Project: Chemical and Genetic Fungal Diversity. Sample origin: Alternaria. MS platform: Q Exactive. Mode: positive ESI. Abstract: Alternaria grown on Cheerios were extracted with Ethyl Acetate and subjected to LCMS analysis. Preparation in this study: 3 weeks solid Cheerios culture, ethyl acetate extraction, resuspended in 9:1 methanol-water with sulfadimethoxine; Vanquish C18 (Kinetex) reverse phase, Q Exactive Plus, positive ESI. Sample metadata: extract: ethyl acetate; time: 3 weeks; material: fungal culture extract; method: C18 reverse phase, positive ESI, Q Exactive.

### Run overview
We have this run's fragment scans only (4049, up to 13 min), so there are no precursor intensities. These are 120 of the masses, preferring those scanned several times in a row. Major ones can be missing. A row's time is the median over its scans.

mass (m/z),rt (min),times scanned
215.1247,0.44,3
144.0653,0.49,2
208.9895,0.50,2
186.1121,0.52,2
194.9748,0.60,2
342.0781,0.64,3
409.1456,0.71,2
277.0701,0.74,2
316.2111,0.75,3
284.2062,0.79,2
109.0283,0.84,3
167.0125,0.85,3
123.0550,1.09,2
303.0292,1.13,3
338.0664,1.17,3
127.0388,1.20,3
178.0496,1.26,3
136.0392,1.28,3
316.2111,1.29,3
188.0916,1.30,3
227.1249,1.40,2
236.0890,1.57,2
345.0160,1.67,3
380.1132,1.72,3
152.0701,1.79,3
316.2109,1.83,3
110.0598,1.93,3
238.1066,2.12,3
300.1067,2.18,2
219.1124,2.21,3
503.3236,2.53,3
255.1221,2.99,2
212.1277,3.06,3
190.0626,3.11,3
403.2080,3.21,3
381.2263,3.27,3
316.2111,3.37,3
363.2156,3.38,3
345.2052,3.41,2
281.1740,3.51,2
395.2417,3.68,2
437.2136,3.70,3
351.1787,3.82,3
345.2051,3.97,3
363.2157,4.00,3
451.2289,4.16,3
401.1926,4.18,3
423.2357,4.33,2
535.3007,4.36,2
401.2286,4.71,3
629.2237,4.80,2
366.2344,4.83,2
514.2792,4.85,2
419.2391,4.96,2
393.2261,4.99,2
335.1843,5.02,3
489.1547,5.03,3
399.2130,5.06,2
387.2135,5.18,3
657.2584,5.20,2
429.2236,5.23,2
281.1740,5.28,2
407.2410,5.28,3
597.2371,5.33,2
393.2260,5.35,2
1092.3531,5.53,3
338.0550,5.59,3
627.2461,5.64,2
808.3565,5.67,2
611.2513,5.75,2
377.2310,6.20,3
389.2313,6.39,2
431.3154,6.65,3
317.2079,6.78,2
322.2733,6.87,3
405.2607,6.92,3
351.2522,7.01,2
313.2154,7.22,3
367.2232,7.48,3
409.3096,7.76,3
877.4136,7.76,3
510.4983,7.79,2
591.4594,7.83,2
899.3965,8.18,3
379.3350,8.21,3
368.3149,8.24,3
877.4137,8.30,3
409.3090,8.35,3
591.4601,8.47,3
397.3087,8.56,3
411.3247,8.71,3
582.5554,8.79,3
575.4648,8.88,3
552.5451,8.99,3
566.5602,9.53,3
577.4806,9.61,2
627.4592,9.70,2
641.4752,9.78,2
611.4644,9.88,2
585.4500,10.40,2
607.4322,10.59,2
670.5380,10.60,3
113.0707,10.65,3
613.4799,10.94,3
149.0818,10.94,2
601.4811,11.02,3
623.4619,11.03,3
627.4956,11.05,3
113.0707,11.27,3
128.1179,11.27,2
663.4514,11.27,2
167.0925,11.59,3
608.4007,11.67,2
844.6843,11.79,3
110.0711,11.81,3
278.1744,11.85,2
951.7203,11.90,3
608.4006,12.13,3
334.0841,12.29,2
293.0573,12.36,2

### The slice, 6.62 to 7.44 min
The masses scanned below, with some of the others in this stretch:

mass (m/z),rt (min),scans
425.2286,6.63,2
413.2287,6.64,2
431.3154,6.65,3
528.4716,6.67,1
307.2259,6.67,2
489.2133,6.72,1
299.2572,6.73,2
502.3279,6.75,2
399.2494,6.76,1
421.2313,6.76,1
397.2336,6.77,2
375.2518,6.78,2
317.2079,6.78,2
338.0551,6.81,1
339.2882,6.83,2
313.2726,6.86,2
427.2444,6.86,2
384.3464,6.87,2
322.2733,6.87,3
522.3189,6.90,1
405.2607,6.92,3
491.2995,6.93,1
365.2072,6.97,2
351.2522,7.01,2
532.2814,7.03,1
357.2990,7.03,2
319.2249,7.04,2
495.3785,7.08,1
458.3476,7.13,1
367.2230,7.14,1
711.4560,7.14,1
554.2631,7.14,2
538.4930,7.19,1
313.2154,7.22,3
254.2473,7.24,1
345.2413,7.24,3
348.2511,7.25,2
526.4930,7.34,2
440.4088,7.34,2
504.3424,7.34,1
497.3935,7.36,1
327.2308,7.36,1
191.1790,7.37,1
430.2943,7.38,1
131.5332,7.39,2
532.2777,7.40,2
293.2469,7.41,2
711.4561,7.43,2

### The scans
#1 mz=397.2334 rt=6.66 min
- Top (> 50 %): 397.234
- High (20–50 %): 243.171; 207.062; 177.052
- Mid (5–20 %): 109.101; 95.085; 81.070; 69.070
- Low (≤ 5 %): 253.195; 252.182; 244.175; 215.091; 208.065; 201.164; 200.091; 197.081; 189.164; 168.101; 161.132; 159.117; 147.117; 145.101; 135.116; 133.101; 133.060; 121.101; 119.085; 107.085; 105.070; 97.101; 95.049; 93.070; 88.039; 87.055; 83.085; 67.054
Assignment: Ion C23H34NaO4+, likely [M+Na]+ of C23H34O4; structure open. Estimated probability 0.92.
Annotated peaks:
  397.234: C23H34NaO4+ precursor
  253.195: C19H25+
  243.171: C15H24NaO+
  207.062: C9H12NaO4+
  201.164: C15H21+
  197.081: C10H13O4+
  189.164: C14H21+
  177.052: C8H10NaO3+
  161.132: C12H17+
  159.117: C12H15+
  147.117: C11H15+
  145.101: C11H13+
  135.116: C10H15+
  133.101: C10H13+
  119.085: C9H11+
  109.101: C8H13+
  107.085: C8H11+
  105.070: C8H9+
  97.101: C7H13+
  95.085: C7H11+
  95.049: C6H7O+
  93.070: C7H9+
  83.085: C6H11+
  81.070: C6H9+
  69.070: C5H9+
  67.054: C5H7+

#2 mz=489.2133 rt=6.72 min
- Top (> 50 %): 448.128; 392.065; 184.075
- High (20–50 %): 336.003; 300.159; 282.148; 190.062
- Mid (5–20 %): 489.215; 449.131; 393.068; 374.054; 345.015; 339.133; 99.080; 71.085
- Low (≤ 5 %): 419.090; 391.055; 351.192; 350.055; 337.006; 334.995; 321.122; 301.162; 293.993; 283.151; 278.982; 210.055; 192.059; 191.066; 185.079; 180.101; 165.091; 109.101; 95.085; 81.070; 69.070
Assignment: Low-mass fragments fit 99.080 C6H11O+, 71.085 C5H11+.

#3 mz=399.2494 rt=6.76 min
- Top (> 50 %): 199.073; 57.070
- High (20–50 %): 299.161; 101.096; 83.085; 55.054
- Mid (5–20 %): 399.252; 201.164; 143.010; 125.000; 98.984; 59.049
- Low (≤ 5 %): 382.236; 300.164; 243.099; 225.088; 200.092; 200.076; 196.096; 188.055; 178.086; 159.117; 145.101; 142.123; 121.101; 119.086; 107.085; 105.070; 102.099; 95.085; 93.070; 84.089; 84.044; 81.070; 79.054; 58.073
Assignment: [M+H]+ of C18H39O7P: Tri(butoxyethyl)phosphate, CCCCOCCOP(=O)(OCCOCCCC)OCCOCCCC. Estimated probability 0.97.
Structure candidates for C18H39O7P [M+H]+, most likely first:
  Tri(butoxyethyl)phosphate, CCCCOCCOP(=O)(OCCOCCCC)OCCOCCCC (97%)
  other (3%)
Annotated peaks:
  399.252: C18H40O7P+ precursor
  299.161: C12H28O6P+ (piece *OP(=O)(OCCOCCCC)OCCOCCCC)
  201.164: C15H21+
  199.073: C6H16O5P+
  143.010: C2H8O5P+
  125.000: C2H6O4P+
  101.096: C6H13O+ (piece *CCOCCCC)
  98.984: H4O4P+
  83.085: C6H11+
  59.049: C3H7O+
  57.070: C4H9+ (piece *CCCC)
  55.054: C4H7+

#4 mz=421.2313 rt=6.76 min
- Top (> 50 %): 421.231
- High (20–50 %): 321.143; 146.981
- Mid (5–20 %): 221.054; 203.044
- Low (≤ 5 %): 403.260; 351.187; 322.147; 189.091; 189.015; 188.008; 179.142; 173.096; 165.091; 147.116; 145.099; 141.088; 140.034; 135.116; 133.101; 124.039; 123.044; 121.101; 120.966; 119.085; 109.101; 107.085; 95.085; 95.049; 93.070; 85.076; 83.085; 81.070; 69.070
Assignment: Elutes with scan 3, and the two masses fit one molecule, C18H39O7P, as [M+H]+ there and [M+Na]+ here. So this ion is probably C18H39NaO7P+.
Structure candidates for C18H39O7P [M+Na]+, most likely first:
  Tri(butoxyethyl)phosphate, CCCCOCCOP(=O)(OCCOCCCC)OCCOCCCC (17%)
  other (83%)
Annotated peaks:
  421.231: C18H39NaO7P+ precursor
  321.143: C12H27NaO6P+
  221.054: C6H15NaO5P+
  203.044: C6H13NaO4P+
  146.981: C2H5NaO4P+
  141.088: C6H14NaO2+

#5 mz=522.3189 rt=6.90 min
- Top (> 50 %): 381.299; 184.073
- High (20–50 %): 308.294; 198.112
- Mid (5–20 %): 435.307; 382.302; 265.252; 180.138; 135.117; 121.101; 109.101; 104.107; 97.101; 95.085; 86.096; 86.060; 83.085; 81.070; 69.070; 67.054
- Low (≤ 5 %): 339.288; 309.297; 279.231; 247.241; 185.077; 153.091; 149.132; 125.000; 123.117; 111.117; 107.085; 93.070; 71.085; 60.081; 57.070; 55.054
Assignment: The ion is C25H49NO8P+. Estimated probability 0.99.
Annotated peaks:
  381.299: C23H41O4+
  308.294: C20H38NO+
  265.252: C18H33O+
  198.112: C10H16NO3+
  184.073: C5H15NO4P+
  180.138: C11H18NO+
  135.117: C10H15+
  111.117: C8H15+
  109.101: C8H13+
  107.085: C8H11+
  104.107: C5H14NO+
  97.101: C7H13+
  95.085: C7H11+
  93.070: C7H9+
  86.096: C5H12N+
  86.060: C4H8NO+
  83.085: C6H11+
  81.070: C6H9+
  69.070: C5H9+
  67.054: C5H7+
  57.070: C4H9+
  55.054: C4H7+

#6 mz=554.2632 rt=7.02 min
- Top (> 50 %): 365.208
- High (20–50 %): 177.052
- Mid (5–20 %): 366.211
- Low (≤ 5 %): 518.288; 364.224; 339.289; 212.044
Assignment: Candidate ion formulas, none certain: C29H42NNaO6P+, score 0.15.

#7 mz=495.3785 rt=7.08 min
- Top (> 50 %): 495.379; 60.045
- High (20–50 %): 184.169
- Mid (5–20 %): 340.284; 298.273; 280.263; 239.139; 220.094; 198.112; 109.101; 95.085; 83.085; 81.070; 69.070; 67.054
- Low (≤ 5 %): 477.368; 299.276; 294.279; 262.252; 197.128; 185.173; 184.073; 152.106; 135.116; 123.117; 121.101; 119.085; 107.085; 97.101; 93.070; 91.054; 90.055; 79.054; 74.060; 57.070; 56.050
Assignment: Ion C28H51N2O5+, likely [M+H]+ of C28H50N2O5; structure open. Estimated probability 0.77.
Annotated peaks:
  495.379: C28H51N2O5+ precursor
  340.284: C20H38NO3+
  298.273: C18H36NO2+
  280.263: C18H34NO+
  262.252: C18H32N+
  239.139: C12H19N2O3+
  198.112: C10H16NO3+
  197.128: C10H17N2O2+
  184.169: C11H22NO+
  109.101: C8H13+
  95.085: C7H11+
  93.070: C7H9+
  83.085: C6H11+
  81.070: C6H9+
  74.060: C3H8NO+
  69.070: C5H9+
  67.054: C5H7+
  60.045: C2H6NO+

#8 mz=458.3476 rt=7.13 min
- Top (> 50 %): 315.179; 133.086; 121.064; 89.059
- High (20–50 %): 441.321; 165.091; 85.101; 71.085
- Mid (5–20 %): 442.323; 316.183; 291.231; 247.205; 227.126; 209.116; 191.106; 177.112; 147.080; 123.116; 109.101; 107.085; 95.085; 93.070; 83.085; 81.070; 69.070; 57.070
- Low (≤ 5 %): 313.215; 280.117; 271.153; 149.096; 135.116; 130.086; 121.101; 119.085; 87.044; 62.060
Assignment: Ion C25H48NO6+, likely [M+NH4]+ of C25H44O6; structure open. Estimated probability 0.97.
Structure candidates for C25H44O6 [M+NH4]+, most likely first:
  CCCCCCC(C)(C)c1ccc(OCCOCCOCCOCCOCCO)cc1 (28%)
  CCCCCCCCCc1ccc(OCCOCCOCCOCCOCCO)cc1 (14%)
  other (58%)
Annotated peaks:
  441.321: C25H45O6+ loss of NH3
  315.179: C16H27O6+
  271.153: C14H23O5+
  247.205: C17H27O+
  227.126: C12H19O4+
  209.116: C12H17O3+
  191.106: C12H15O2+
  165.091: C10H13O2+
  147.080: C10H11O+
  123.116: C9H15+
  121.064: C8H9O+
  119.085: C9H11+
  109.101: C8H13+
  107.085: C8H11+
  95.085: C7H11+
  93.070: C7H9+
  87.044: C4H7O2+
  85.101: C6H13+
  83.085: C6H11+
  81.070: C6H9+
  71.085: C5H11+
  69.070: C5H9+
  57.070: C4H9+

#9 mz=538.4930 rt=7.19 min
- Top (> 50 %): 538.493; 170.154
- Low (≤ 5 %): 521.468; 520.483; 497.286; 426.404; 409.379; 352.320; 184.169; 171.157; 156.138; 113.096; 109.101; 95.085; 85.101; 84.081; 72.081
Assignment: Ion C32H64N3O3+, likely [M+H]+ of C32H63N3O3; structure open. Estimated probability 0.83.
Annotated peaks:
  538.493: C32H64N3O3+ precursor
  352.320: C22H42NO2+
  170.154: C10H20NO+
  113.096: C7H13O+

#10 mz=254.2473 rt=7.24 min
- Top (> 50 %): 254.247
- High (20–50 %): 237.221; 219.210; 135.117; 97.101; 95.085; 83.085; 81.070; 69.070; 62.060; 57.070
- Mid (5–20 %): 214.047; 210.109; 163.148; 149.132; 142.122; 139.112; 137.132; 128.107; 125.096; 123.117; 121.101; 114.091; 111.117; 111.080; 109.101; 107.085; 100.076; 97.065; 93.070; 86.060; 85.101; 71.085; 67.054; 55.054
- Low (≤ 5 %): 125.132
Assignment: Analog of FA 22:1 amide; mass difference -84.0939, -C6H12. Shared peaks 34, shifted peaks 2. Formula C16H31NO, [M+H]+. Likely change: C6H12 fewer (shorter chain).
Annotated peaks:
  254.247: C16H32NO+ precursor
  237.221: C16H29O+ loss of NH3
  219.210: C16H27+ loss of H2O + NH3
  142.122: C8H16NO+
  139.112: C9H15O+
  137.132: C10H17+
  135.117: C10H15+
  128.107: C7H14NO+
  125.132: C9H17+
  125.096: C8H13O+
  123.117: C9H15+
  114.091: C6H12NO+
  111.117: C8H15+
  111.080: C7H11O+
  109.101: C8H13+
  107.085: C8H11+
  100.076: C5H10NO+
  97.101: C7H13+
  97.065: C6H9O+
  95.085: C7H11+
  93.070: C7H9+
  86.060: C4H8NO+
  85.101: C6H13+
  83.085: C6H11+
  81.070: C6H9+
  71.085: C5H11+
  69.070: C5H9+
  67.054: C5H7+
  57.070: C4H9+
  55.054: C4H7+

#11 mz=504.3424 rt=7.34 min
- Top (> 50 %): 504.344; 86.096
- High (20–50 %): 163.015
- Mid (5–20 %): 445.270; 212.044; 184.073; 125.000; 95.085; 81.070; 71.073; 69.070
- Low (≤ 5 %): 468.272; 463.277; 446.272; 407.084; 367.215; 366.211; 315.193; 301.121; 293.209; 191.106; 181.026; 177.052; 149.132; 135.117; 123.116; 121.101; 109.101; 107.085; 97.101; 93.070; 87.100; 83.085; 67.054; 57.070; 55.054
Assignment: Best ion formula, uncertain: C26H51NO6P+. Estimated probability 0.84.
Annotated peaks:
  504.344: C26H51NO6P+ precursor
  445.270: C23H42O6P+ loss of C3H9N
  315.193: C13H32O6P+
  184.073: C5H15NO4P+
  181.026: C5H10O5P+
  163.015: C5H8O4P+
  125.000: C2H6O4P+
  109.101: C8H13+
  95.085: C7H11+
  86.096: C5H12N+
  83.085: C6H11+
  81.070: C6H9+
  69.070: C5H9+
  67.054: C5H7+

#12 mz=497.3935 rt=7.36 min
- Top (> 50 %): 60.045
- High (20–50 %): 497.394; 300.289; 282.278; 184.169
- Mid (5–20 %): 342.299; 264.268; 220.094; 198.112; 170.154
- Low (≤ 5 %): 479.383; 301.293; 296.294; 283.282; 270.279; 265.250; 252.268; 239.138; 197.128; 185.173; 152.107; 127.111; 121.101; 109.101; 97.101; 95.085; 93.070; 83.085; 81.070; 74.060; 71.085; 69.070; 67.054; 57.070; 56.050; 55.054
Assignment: Best formula C28H52N2O5 as [M+H]+; not identified further.
Annotated peaks:
  497.394: C28H53N2O5+ precursor
  342.299: C20H40NO3+
  300.289: C18H38NO2+
  282.278: C18H36NO+
  264.268: C18H34N+
  239.138: C12H19N2O3+
  198.112: C10H16NO3+
  197.128: C10H17N2O2+
  184.169: C11H22NO+
  170.154: C10H20NO+
  95.085: C7H11+
  74.060: C3H8NO+
  60.045: C2H6NO+
  56.050: C3H6N+

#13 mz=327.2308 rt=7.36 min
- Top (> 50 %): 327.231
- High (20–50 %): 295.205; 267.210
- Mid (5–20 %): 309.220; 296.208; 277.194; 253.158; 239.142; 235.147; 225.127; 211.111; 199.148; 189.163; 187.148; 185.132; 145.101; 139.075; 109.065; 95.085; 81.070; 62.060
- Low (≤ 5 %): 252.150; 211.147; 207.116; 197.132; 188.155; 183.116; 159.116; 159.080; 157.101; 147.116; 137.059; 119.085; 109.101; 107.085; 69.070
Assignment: The ion is C22H31O2+. Estimated probability 1.00.
Annotated peaks:
  327.231: C22H31O2+ precursor
  309.220: C22H29O+ loss of H2O
  295.205: C21H27O+ loss of CH4O
  277.194: C21H25+
  267.210: C20H27+ loss of C2H4O2
  253.158: C18H21O+ loss of C4H10O
  239.142: C17H19O+ loss of C5H12O
  225.127: C16H17O+
  211.147: C16H19+
  211.111: C15H15O+
  199.148: C15H19+
  197.132: C15H17+
  189.163: C14H21+
  187.148: C14H19+
  185.132: C14H17+
  183.116: C14H15+
  159.116: C12H15+
  159.080: C11H11O+
  157.101: C12H13+
  147.116: C11H15+
  145.101: C11H13+
  139.075: C8H11O2+
  137.059: C8H9O2+
  119.085: C9H11+
  109.101: C8H13+
  109.065: C7H9O+
  107.085: C8H11+
  95.085: C7H11+
  81.070: C6H9+
  69.070: C5H9+

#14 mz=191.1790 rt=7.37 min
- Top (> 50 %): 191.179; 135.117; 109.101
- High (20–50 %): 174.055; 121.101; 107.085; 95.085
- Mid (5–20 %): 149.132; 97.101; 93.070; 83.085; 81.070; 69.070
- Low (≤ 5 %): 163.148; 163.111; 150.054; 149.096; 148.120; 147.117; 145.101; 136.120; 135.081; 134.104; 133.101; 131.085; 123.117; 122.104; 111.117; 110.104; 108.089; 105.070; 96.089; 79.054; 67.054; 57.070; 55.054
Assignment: The ion is C14H23+. Estimated probability 1.00.
Annotated peaks:
  191.179: C14H23+ precursor
  163.148: C12H19+ loss of C2H4
  149.132: C11H17+ loss of C3H6
  135.117: C10H15+ loss of C4H8
  123.117: C9H15+ loss of C5H8
  109.101: C8H13+ loss of C6H10
  107.085: C8H11+ loss of C6H12
  97.101: C7H13+ loss of C7H10
  95.085: C7H11+ loss of C7H12
  93.070: C7H9+ loss of C7H14
  83.085: C6H11+
  81.070: C6H9+
  79.054: C6H7+
  69.070: C5H9+
  67.054: C5H7+
  57.070: C4H9+
  55.054: C4H7+

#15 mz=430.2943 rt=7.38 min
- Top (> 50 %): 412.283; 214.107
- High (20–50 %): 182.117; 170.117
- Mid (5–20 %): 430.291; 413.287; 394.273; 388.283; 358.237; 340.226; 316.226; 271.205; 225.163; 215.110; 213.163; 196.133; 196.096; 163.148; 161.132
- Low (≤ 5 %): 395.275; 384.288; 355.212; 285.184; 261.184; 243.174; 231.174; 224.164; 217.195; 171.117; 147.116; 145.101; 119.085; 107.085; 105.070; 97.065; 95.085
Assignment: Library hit: CCC(C)c1c(O)c(C(=O)C2C3C(C)CC(C)CC3C=CC2C2(C)OC2C)c(O)n1C; C26H39NO4; [M+H]+. Regioisomers cannot be ruled out by MS2.
Annotated peaks:
  430.291: C26H40NO4+ precursor
  412.283: C26H38NO3+ loss of H2O
  394.273: C26H36NO2+ loss of 2 H2O
  388.283: C24H38NO3+ loss of C2H2O
  384.288: C25H38NO2+ loss of CH2O2
  358.237: C22H32NO3+ (piece *C1C=CC2CC(C)CC(C)C2C1C(=O)c1c(O)c(C(C)CC)n(C)c1O)
  340.226: C22H30NO2+ loss of C4H10O2
  316.226: C20H30NO2+
  285.184: C19H25O2+
  261.184: C17H25O2+ (piece *C(=O)C1C2C(C)CC(C)CC2C=CC1C1(C)OC1C)
  243.174: C17H23O+
  231.174: C16H23O+
  225.163: C17H21+
  224.164: C13H22NO2+
  217.195: C16H25+
  214.107: C10H16NO4+
  213.163: C16H21+
  196.133: C11H18NO2+
  196.096: C10H14NO3+ (piece *C(=O)c1c(O)c(C(C)CC)n(C)c1O)
  182.117: C10H16NO2+
  171.117: C13H15+
  170.117: C9H16NO2+ (piece *c1c(O)c(C(C)CC)n(C)c1O)
  163.148: C12H19+
  161.132: C12H17+
  147.116: C11H15+
  145.101: C11H13+
  119.085: C9H11+
  107.085: C8H11+
  105.070: C8H9+
  97.065: C6H9O+
  95.085: C7H11+

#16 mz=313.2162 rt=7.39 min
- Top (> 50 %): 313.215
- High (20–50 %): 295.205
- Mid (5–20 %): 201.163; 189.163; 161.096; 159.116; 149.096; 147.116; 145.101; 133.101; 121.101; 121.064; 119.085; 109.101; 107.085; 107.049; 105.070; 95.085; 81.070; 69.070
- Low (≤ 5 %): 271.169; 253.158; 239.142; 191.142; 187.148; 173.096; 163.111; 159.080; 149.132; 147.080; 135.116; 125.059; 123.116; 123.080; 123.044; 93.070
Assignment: The ion is C21H29O2+. Estimated probability 1.00.
Annotated peaks:
  313.215: C21H29O2+ precursor
  295.205: C21H27O+ loss of H2O
  271.169: C18H23O2+ loss of C3H6
  253.158: C18H21O+ loss of C3H8O
  239.142: C17H19O+ loss of C4H10O
  201.163: C15H21+
  191.142: C13H19O+
  189.163: C14H21+
  187.148: C14H19+
  173.096: C12H13O+
  163.111: C11H15O+
  161.096: C11H13O+
  159.116: C12H15+
  159.080: C11H11O+
  149.132: C11H17+
  149.096: C10H13O+
  147.116: C11H15+
  147.080: C10H11O+
  145.101: C11H13+
  135.116: C10H15+
  133.101: C10H13+
  125.059: C7H9O2+
  123.116: C9H15+
  123.080: C8H11O+
  123.044: C7H7O2+
  121.064: C8H9O+
  119.085: C9H11+
  109.101: C8H13+
  107.085: C8H11+
  107.049: C7H7O+
  105.070: C8H9+
  95.085: C7H11+
  93.070: C7H9+
  81.070: C6H9+
  69.070: C5H9+

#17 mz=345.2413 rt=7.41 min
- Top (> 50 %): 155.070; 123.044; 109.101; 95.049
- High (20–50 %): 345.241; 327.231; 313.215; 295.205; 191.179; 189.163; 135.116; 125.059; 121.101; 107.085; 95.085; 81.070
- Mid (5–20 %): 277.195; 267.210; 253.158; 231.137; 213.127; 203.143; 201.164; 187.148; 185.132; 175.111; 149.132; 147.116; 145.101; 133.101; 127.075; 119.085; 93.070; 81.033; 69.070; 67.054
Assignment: The ion is C22H33O3+. Estimated probability 1.00. Likely class: Prenol lipids.
Annotated peaks:
  345.241: C22H33O3+ precursor
  327.231: C22H31O2+ loss of H2O
  313.215: C21H29O2+ loss of CH4O
  295.205: C21H27O+
  277.195: C21H25+
  267.210: C20H27+ loss of C2H6O3
  231.137: C15H19O2+
  213.127: C15H17O+
  203.143: C14H19O+
  201.164: C15H21+
  191.179: C14H23+
  189.163: C14H21+
  187.148: C14H19+
  185.132: C14H17+
  175.111: C12H15O+
  155.070: C8H11O3+
  149.132: C11H17+
  147.116: C11H15+
  145.101: C11H13+
  135.116: C10H15+
  133.101: C10H13+
  127.075: C7H11O2+
  125.059: C7H9O2+
  123.044: C7H7O2+
  119.085: C9H11+
  109.101: C8H13+
  107.085: C8H11+
  95.085: C7H11+
  95.049: C6H7O+
  93.070: C7H9+
  81.070: C6H9+
  81.033: C5H5O+
  69.070: C5H9+
  67.054: C5H7+

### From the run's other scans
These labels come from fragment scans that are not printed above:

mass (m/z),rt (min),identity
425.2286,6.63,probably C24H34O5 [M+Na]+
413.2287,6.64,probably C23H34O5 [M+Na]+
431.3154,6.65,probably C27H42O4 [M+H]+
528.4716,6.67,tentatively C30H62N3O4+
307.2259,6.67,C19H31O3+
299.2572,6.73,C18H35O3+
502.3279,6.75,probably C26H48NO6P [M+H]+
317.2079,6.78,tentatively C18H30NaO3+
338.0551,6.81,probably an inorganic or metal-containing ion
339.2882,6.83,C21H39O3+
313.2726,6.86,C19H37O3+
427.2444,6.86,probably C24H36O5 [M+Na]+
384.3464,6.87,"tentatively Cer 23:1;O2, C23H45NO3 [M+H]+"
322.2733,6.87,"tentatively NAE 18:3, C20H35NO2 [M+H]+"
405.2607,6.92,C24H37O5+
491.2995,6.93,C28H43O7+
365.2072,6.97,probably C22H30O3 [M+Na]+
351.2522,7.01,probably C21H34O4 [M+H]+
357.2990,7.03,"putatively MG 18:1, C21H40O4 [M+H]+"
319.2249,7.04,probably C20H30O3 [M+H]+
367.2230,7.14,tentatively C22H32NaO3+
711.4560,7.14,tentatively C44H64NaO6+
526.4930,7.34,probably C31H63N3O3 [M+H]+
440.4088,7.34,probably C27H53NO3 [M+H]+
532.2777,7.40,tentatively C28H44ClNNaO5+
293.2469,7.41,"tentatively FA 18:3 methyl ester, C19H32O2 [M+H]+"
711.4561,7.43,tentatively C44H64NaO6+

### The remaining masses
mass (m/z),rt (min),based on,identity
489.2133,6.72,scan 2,not assigned
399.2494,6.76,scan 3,"Tri(butoxyethyl)phosphate, C18H39O7P [M+H]+, usually a lab contaminant"
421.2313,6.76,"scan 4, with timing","probably [M+Na]+ of the molecule that gives 399.2494 (Tri(butoxyethyl)phosphate), usually a lab contaminant"
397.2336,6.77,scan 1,probably C23H34O4 [M+Na]+
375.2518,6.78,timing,probably [M+H]+ of the molecule that gives 397.2336 (C23H34O4)
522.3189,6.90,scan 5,C25H49NO8P+
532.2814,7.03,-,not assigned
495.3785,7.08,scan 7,probably C28H50N2O5 [M+H]+
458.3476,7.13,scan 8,probably C25H44O6 [M+NH4]+
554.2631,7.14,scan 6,not assigned
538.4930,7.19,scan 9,probably C32H63N3O3 [M+H]+
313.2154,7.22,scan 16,C21H29O2+
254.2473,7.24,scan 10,probably C16H31NO [M+H]+
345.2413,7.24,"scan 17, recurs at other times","C22H33O3+ (perhaps background, or a peak's tail)"
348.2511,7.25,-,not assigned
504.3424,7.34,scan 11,tentatively C26H51NO6P+
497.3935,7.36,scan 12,probably C28H52N2O5 [M+H]+
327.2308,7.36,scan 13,C22H31O2+
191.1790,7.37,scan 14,C14H23+
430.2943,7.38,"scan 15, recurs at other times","putatively CCC(C)c1c(O)c(C(=O)C2C3C(C)CC(C)CC3C=CC2C2(C)OC2C)c(O)n1C, C26H39NO4 [M+H]+ (perhaps background, or a peak's tail)"
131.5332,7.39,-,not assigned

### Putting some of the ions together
- At 6.76 min, 2 masses probably come from one molecule, Tri(butoxyethyl)phosphate (C18H39O7P), usually a lab contaminant: 399.2494 [M+H]+ and 421.2313 [M+Na]+.
- At 6.77 min, 2 masses probably come from one molecule, C23H34O4: 397.2336 [M+Na]+ and 375.2518 [M+H]+.